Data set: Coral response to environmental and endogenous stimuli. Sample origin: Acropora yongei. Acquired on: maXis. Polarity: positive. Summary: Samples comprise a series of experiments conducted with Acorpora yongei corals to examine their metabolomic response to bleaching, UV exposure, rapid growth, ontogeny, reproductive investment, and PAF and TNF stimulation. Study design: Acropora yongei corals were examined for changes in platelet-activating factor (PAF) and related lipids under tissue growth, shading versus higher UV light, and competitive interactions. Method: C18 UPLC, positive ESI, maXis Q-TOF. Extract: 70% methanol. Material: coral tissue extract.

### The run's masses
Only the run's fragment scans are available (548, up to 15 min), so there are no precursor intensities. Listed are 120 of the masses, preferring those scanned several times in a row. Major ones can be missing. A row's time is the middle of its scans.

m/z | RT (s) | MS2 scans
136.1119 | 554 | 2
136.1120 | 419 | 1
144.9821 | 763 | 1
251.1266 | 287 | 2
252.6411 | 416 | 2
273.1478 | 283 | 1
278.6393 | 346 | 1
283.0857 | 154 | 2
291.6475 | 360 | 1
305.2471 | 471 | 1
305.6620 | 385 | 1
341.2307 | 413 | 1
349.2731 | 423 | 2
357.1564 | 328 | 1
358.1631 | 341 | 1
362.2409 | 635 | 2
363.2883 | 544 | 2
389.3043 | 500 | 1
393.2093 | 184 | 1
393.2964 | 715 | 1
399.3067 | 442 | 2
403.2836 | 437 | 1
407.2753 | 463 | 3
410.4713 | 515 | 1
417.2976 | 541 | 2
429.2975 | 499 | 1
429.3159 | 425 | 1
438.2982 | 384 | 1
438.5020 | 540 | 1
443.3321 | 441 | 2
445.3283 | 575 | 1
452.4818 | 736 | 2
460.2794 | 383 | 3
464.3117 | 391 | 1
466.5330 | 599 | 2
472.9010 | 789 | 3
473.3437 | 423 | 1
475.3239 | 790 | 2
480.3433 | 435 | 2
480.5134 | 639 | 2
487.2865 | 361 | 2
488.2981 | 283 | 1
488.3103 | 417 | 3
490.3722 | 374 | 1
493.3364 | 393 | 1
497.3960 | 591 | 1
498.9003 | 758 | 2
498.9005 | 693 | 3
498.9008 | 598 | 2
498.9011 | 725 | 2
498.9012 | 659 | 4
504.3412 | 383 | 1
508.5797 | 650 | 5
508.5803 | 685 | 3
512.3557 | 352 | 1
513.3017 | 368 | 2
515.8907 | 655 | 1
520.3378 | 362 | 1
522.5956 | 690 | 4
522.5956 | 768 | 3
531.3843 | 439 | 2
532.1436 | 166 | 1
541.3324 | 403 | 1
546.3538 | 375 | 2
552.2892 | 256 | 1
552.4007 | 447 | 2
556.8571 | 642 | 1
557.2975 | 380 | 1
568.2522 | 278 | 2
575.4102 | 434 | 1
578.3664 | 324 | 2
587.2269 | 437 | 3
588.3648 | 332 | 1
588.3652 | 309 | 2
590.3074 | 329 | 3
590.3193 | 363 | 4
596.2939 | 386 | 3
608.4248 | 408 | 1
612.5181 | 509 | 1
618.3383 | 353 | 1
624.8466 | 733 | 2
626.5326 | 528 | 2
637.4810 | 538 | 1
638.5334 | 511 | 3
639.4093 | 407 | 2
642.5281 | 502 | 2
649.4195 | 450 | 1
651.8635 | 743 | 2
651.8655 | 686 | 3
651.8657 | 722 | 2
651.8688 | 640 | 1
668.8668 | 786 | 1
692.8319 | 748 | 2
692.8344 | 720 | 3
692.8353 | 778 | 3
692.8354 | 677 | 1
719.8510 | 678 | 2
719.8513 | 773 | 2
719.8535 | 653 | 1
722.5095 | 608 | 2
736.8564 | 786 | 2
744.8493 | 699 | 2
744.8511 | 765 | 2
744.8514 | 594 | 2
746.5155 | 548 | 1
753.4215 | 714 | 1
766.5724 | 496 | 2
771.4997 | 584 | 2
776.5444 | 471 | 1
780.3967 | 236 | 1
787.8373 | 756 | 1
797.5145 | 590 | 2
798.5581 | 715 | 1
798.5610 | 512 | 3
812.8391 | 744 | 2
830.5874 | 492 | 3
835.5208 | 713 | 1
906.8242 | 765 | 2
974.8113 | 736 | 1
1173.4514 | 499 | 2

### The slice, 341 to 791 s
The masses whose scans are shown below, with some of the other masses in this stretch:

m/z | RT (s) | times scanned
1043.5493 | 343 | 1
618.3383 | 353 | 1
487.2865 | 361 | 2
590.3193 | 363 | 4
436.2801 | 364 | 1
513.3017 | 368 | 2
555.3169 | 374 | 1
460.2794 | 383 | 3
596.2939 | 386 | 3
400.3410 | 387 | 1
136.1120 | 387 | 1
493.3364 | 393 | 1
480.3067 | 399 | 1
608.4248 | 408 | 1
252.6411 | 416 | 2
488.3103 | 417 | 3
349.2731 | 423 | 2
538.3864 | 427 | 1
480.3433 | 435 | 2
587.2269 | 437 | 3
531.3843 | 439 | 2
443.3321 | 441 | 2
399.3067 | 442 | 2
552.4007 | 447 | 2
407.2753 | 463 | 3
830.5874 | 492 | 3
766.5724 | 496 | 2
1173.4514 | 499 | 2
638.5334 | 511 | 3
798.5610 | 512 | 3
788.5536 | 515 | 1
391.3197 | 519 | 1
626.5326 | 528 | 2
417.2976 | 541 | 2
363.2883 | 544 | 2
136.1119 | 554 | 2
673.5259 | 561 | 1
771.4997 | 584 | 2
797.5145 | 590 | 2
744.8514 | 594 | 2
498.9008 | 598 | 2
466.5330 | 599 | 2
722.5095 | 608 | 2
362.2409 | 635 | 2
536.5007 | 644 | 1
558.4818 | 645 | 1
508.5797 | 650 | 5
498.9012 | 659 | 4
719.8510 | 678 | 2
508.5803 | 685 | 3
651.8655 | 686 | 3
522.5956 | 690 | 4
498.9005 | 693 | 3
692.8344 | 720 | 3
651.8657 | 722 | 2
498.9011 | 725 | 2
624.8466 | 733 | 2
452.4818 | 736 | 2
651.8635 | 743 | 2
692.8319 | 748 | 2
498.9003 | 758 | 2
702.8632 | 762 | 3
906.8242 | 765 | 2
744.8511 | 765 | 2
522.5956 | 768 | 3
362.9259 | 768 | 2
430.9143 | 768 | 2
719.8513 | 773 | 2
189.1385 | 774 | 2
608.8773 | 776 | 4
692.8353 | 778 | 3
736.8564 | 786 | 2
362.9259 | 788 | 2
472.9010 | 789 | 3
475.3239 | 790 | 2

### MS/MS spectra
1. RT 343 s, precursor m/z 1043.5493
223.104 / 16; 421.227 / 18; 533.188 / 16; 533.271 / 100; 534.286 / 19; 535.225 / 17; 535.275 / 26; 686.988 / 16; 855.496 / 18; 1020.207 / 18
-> Ion formula probably C54H84NaO18+. Another ion of the same compound would help confirm this. Some main peaks are unassigned, so the spectrum may be mixed.

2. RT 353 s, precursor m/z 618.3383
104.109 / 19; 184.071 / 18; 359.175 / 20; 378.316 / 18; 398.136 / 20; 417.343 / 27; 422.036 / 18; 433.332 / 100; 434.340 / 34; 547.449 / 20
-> Ion formula probably C30H53NO10P+. (p = 0.57).
Peak assignments: 434.340 = C23H49NO4P+; 433.332 = C27H45O4+; 104.109 = C5H14NO+

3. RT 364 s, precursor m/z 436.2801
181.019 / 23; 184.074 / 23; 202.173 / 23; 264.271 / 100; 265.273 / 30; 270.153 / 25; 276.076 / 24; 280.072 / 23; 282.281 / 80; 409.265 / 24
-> Ion formula probably C21H43NO6P+. This scan alone may not settle the call.

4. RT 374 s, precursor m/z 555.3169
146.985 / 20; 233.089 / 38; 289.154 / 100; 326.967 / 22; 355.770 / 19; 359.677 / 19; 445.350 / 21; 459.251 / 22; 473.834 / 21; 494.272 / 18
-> Ion formula probably C24H54NaO8P2+. This scan alone may not settle the call.

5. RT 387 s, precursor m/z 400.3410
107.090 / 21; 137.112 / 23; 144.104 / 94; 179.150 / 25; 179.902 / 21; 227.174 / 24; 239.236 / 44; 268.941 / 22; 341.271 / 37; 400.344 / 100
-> Ion formula probably C23H46NO4+. Some main peaks are unassigned, so the spectrum may be mixed.

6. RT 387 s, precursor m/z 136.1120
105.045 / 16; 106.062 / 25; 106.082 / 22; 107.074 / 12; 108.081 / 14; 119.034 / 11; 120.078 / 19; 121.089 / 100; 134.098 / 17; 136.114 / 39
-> Ion formula probably C9H14N+. This scan alone may not settle the call. (p = 0.90).
Peak assignments: 136.114 = precursor; 108.081 = C7H10N+ loss of C2H4

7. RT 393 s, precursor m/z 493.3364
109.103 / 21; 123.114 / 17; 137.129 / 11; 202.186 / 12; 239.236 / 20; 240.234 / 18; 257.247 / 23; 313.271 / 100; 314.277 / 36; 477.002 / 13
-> A weak lead: MGMG 16:0, C25H48O9, [M+H]+. (p = 0.57).
Peak assignments: 313.271 = C19H37O3+; 257.247 = C16H33O2+; 239.236 = C16H31O+; 109.103 = C8H13+

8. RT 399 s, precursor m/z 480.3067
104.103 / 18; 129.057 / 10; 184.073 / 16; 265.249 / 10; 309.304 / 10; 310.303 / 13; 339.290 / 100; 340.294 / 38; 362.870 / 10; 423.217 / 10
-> Ion formula probably C23H47NO7P+. (p = 0.81). Class: Glycerophospholipids.
Peak assignments: 339.290 = C21H39O3+; 184.073 = C5H15NO4P+

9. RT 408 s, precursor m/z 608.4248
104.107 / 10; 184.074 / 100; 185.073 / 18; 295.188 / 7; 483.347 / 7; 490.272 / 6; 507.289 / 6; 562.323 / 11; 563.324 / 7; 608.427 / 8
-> Likely the lipid PC 23:0 (C31H62NO8P, [M+H]+). (p = 0.74).
Peak assignments: 608.427 = precursor; 483.347 = C24H52O7P+; 295.188 = C17H27O4+; 104.107 = C5H14NO+

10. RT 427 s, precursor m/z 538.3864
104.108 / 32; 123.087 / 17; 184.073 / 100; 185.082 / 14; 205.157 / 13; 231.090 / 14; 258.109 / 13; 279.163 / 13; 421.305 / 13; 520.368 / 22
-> A weak lead: LPC 19:0, C27H56NO7P, [M+H]+. (p = 0.57).
Peak assignments: 421.305 = C22H46O5P+; 258.109 = C8H21NO6P+; 205.157 = C14H21O+; 185.082 = C9H13O4+; 184.073 = C5H15NO4P+; 104.108 = C5H14NO+

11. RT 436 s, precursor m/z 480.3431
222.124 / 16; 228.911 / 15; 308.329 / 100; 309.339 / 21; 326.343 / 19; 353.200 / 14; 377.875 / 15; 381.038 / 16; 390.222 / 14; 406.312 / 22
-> Ion formula probably C24H51NO6P+. This scan alone may not settle the call. (p = 0.80).
Peak assignments: 326.343 = C21H44NO+; 308.329 = C21H42N+; 222.124 = C9H21NO3P+

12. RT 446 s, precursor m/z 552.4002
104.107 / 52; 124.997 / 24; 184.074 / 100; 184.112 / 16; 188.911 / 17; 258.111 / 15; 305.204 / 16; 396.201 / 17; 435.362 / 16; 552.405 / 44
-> A weak lead: LPC 20:0, C28H58NO7P, [M+H]+. (p = 0.57).
Peak assignments: 552.405 = precursor; 435.362 = C24H52O4P+; 104.107 = C5H14NO+

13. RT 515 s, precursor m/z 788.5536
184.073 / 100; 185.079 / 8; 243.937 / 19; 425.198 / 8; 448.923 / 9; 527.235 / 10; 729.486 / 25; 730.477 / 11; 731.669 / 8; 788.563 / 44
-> Ion formula probably C44H80NNaO7P+. Another ion of the same compound would help confirm this. (p = 0.76).
Peak assignments: 788.563 = precursor; 730.477 = C40H70NNaO7P+ loss of C4H10; 729.486 = C41H71NaO7P+ loss of C3H9N

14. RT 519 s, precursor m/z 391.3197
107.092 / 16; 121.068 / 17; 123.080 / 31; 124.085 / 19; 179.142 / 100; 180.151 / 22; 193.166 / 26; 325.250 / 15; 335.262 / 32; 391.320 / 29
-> Ion formula probably C25H43O3+. This spectrum alone may not be enough to confirm it. (p = 0.60).
Peak assignments: 391.320 = precursor; 335.262 = C21H35O3+ loss of C4H8; 325.250 = C23H33O+; 179.142 = C12H19O+; 123.080 = C8H11O+

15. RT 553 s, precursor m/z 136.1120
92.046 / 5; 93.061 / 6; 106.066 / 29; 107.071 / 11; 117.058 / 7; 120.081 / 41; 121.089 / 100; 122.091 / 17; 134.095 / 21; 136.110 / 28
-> Ion formula probably C9H14N+. This scan alone may not settle the call. (p = 0.82).
Peak assignments: 136.110 = precursor; 120.081 = C8H10N+ loss of CH4; 106.066 = C7H8N+ loss of C2H6

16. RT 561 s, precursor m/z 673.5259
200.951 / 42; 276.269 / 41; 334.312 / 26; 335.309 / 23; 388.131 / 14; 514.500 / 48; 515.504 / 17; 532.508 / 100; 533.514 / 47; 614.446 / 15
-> A weak lead: PE-Cer 35:2;O2, C37H73N2O6P, [M+H]+. (p = 0.57).
Peak assignments: 532.508 = C35H66NO2+; 514.500 = C35H64NO+; 334.312 = C22H40NO+; 276.269 = C19H34N+

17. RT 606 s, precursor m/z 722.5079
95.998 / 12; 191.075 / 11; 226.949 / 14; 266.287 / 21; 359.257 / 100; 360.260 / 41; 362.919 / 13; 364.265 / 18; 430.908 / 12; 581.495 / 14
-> Likely the lipid PE O-36:6 (C41H72NO7P, [M+H]+). (p = 0.74).
Peak assignments: 581.495 = C39H65O3+; 359.257 = C23H35O3+; 266.287 = C18H36N+

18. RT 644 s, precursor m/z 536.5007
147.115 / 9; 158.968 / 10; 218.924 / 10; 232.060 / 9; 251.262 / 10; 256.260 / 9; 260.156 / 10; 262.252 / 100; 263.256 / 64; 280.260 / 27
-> Likely the lipid Cer 34:2;O2 (C34H65NO3, [M+H]+). (p = 0.74).
Peak assignments: 262.252 = C18H32N+; 147.115 = C11H15+

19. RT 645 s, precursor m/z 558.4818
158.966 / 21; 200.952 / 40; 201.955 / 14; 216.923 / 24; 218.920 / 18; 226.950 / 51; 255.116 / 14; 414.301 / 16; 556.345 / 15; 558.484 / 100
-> Appears at about the same time as scan 18, and together they fit one molecule, C34H65NO3, as [M+H]+ there and [M+Na]+ here. The ion is then C34H65NNaO3+.

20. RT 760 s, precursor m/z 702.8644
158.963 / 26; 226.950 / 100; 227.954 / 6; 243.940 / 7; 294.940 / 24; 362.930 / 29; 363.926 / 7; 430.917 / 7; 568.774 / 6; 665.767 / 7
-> Likely salt cluster ion. This scan alone may not settle the call. (p = 0.73)

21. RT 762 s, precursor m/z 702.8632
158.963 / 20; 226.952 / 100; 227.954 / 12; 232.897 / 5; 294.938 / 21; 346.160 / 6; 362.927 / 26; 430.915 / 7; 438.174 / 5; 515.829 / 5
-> Likely salt cluster ion. This scan alone may not settle the call. (p = 0.76)

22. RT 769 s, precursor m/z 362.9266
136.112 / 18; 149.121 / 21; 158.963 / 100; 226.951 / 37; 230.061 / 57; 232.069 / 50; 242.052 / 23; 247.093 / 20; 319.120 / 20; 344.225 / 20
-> Likely salt cluster ion. This scan alone may not settle the call. (p = 0.77)

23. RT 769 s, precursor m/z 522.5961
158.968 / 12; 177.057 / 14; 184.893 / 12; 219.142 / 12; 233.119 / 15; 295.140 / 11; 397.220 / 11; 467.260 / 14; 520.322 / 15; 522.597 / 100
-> Ion formula probably C36H76N+.

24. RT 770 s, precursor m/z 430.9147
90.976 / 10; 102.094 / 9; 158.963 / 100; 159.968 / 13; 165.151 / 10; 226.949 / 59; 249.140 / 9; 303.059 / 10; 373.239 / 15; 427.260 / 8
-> Likely salt cluster ion. (p = 0.89)

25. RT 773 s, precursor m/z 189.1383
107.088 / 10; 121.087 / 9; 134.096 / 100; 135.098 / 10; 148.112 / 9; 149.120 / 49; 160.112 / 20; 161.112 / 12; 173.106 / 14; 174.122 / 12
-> Ion formula probably C12H17N2+. This scan alone may not settle the call. (p = 0.77).
Peak assignments: 173.106 = C11H13N2+ loss of CH4; 160.112 = C11H14N+ loss of CH3N; 148.112 = C10H14N+ loss of C2H3N; 134.096 = C9H12N+ loss of C3H5N

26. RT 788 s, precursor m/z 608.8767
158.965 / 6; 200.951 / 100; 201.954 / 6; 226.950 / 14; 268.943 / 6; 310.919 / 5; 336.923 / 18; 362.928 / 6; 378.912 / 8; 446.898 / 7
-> Likely inorganic or metal-containing ion. This scan alone may not settle the call. (p = 0.78)

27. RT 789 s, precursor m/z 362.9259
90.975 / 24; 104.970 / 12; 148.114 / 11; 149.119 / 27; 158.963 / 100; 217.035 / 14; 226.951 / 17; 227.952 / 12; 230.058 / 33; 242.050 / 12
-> Likely salt cluster ion. This scan alone may not settle the call. (p = 0.74)

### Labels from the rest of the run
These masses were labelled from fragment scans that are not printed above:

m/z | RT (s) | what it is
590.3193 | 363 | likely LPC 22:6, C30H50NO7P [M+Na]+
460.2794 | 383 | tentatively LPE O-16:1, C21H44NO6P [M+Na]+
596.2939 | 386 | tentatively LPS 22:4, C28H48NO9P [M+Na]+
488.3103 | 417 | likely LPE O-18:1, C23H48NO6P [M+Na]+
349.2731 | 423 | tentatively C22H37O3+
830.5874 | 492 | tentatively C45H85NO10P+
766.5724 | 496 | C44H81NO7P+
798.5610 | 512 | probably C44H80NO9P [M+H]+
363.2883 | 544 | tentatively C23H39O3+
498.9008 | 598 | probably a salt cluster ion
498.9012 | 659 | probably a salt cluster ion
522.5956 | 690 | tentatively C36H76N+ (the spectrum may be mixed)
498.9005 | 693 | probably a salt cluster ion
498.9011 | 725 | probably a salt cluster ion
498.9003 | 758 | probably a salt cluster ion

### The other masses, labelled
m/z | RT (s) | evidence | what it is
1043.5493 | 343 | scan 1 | tentatively C54H84NaO18+ (the spectrum may be mixed)
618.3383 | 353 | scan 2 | tentatively C30H53NO10P+
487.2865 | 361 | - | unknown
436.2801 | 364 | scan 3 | tentatively C21H43NO6P+
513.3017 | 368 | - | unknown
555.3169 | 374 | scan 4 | tentatively C24H54NaO8P2+
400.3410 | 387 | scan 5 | tentatively C23H46NO4+ (the spectrum may be mixed)
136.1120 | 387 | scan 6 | tentatively C9H14N+
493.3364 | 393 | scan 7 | tentatively MGMG 16:0, C25H48O9 [M+H]+
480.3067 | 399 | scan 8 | tentatively C23H47NO7P+
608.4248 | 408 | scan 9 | likely PC 23:0, C31H62NO8P [M+H]+
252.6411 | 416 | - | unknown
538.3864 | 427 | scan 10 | tentatively LPC 19:0, C27H56NO7P [M+H]+
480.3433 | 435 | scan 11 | tentatively C24H51NO6P+
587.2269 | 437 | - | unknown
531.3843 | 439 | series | probably a PEG-type polymer or detergent, in a series with steps of C2H4O
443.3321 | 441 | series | probably a PEG-type polymer or detergent, in a series with steps of C2H4O
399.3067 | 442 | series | probably a PEG-type polymer or detergent, in a series with steps of C2H4O
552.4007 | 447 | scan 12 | tentatively LPC 20:0, C28H58NO7P [M+H]+
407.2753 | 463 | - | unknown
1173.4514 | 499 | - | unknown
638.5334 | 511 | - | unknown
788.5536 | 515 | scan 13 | tentatively C44H80NNaO7P+
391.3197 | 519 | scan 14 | tentatively C25H43O3+
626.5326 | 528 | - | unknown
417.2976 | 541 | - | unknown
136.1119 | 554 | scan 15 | tentatively C9H14N+
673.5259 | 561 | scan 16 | tentatively PE-Cer 35:2;O2, C37H73N2O6P [M+H]+
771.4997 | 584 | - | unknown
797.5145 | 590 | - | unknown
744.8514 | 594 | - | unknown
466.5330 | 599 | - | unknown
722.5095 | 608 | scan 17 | likely PE O-36:6, C41H72NO7P [M+H]+
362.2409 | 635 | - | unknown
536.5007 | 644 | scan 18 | likely Cer 34:2;O2, C34H65NO3 [M+H]+
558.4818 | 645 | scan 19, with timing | probably [M+Na]+ of the molecule that gives 536.5007 (likely Cer 34:2;O2)
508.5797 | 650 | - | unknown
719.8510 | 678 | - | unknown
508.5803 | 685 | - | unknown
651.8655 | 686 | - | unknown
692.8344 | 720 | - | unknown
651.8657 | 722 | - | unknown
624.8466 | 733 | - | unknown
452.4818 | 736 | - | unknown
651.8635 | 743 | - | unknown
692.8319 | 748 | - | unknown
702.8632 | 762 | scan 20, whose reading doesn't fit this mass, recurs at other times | unknown (perhaps background, or a peak's tail)
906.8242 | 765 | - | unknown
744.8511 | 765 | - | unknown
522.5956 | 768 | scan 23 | tentatively C36H76N+
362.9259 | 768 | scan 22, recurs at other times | probably a salt cluster ion (perhaps background, or a peak's tail)
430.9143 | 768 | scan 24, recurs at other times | probably a salt cluster ion (perhaps background, or a peak's tail)
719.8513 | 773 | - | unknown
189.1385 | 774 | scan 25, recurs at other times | tentatively C12H17N2+ (perhaps background, or a peak's tail)
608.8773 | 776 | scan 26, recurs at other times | probably an inorganic or metal-containing ion (perhaps background, or a peak's tail)
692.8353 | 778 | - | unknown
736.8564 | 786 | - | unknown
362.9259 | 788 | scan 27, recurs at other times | probably a salt cluster ion (perhaps background, or a peak's tail)
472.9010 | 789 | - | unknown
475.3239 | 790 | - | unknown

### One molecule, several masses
- At 644 s, 2 masses probably come from one molecule, likely Cer 34:2;O2 (C34H65NO3): 536.5007 [M+H]+ and 558.4818 [M+Na]+.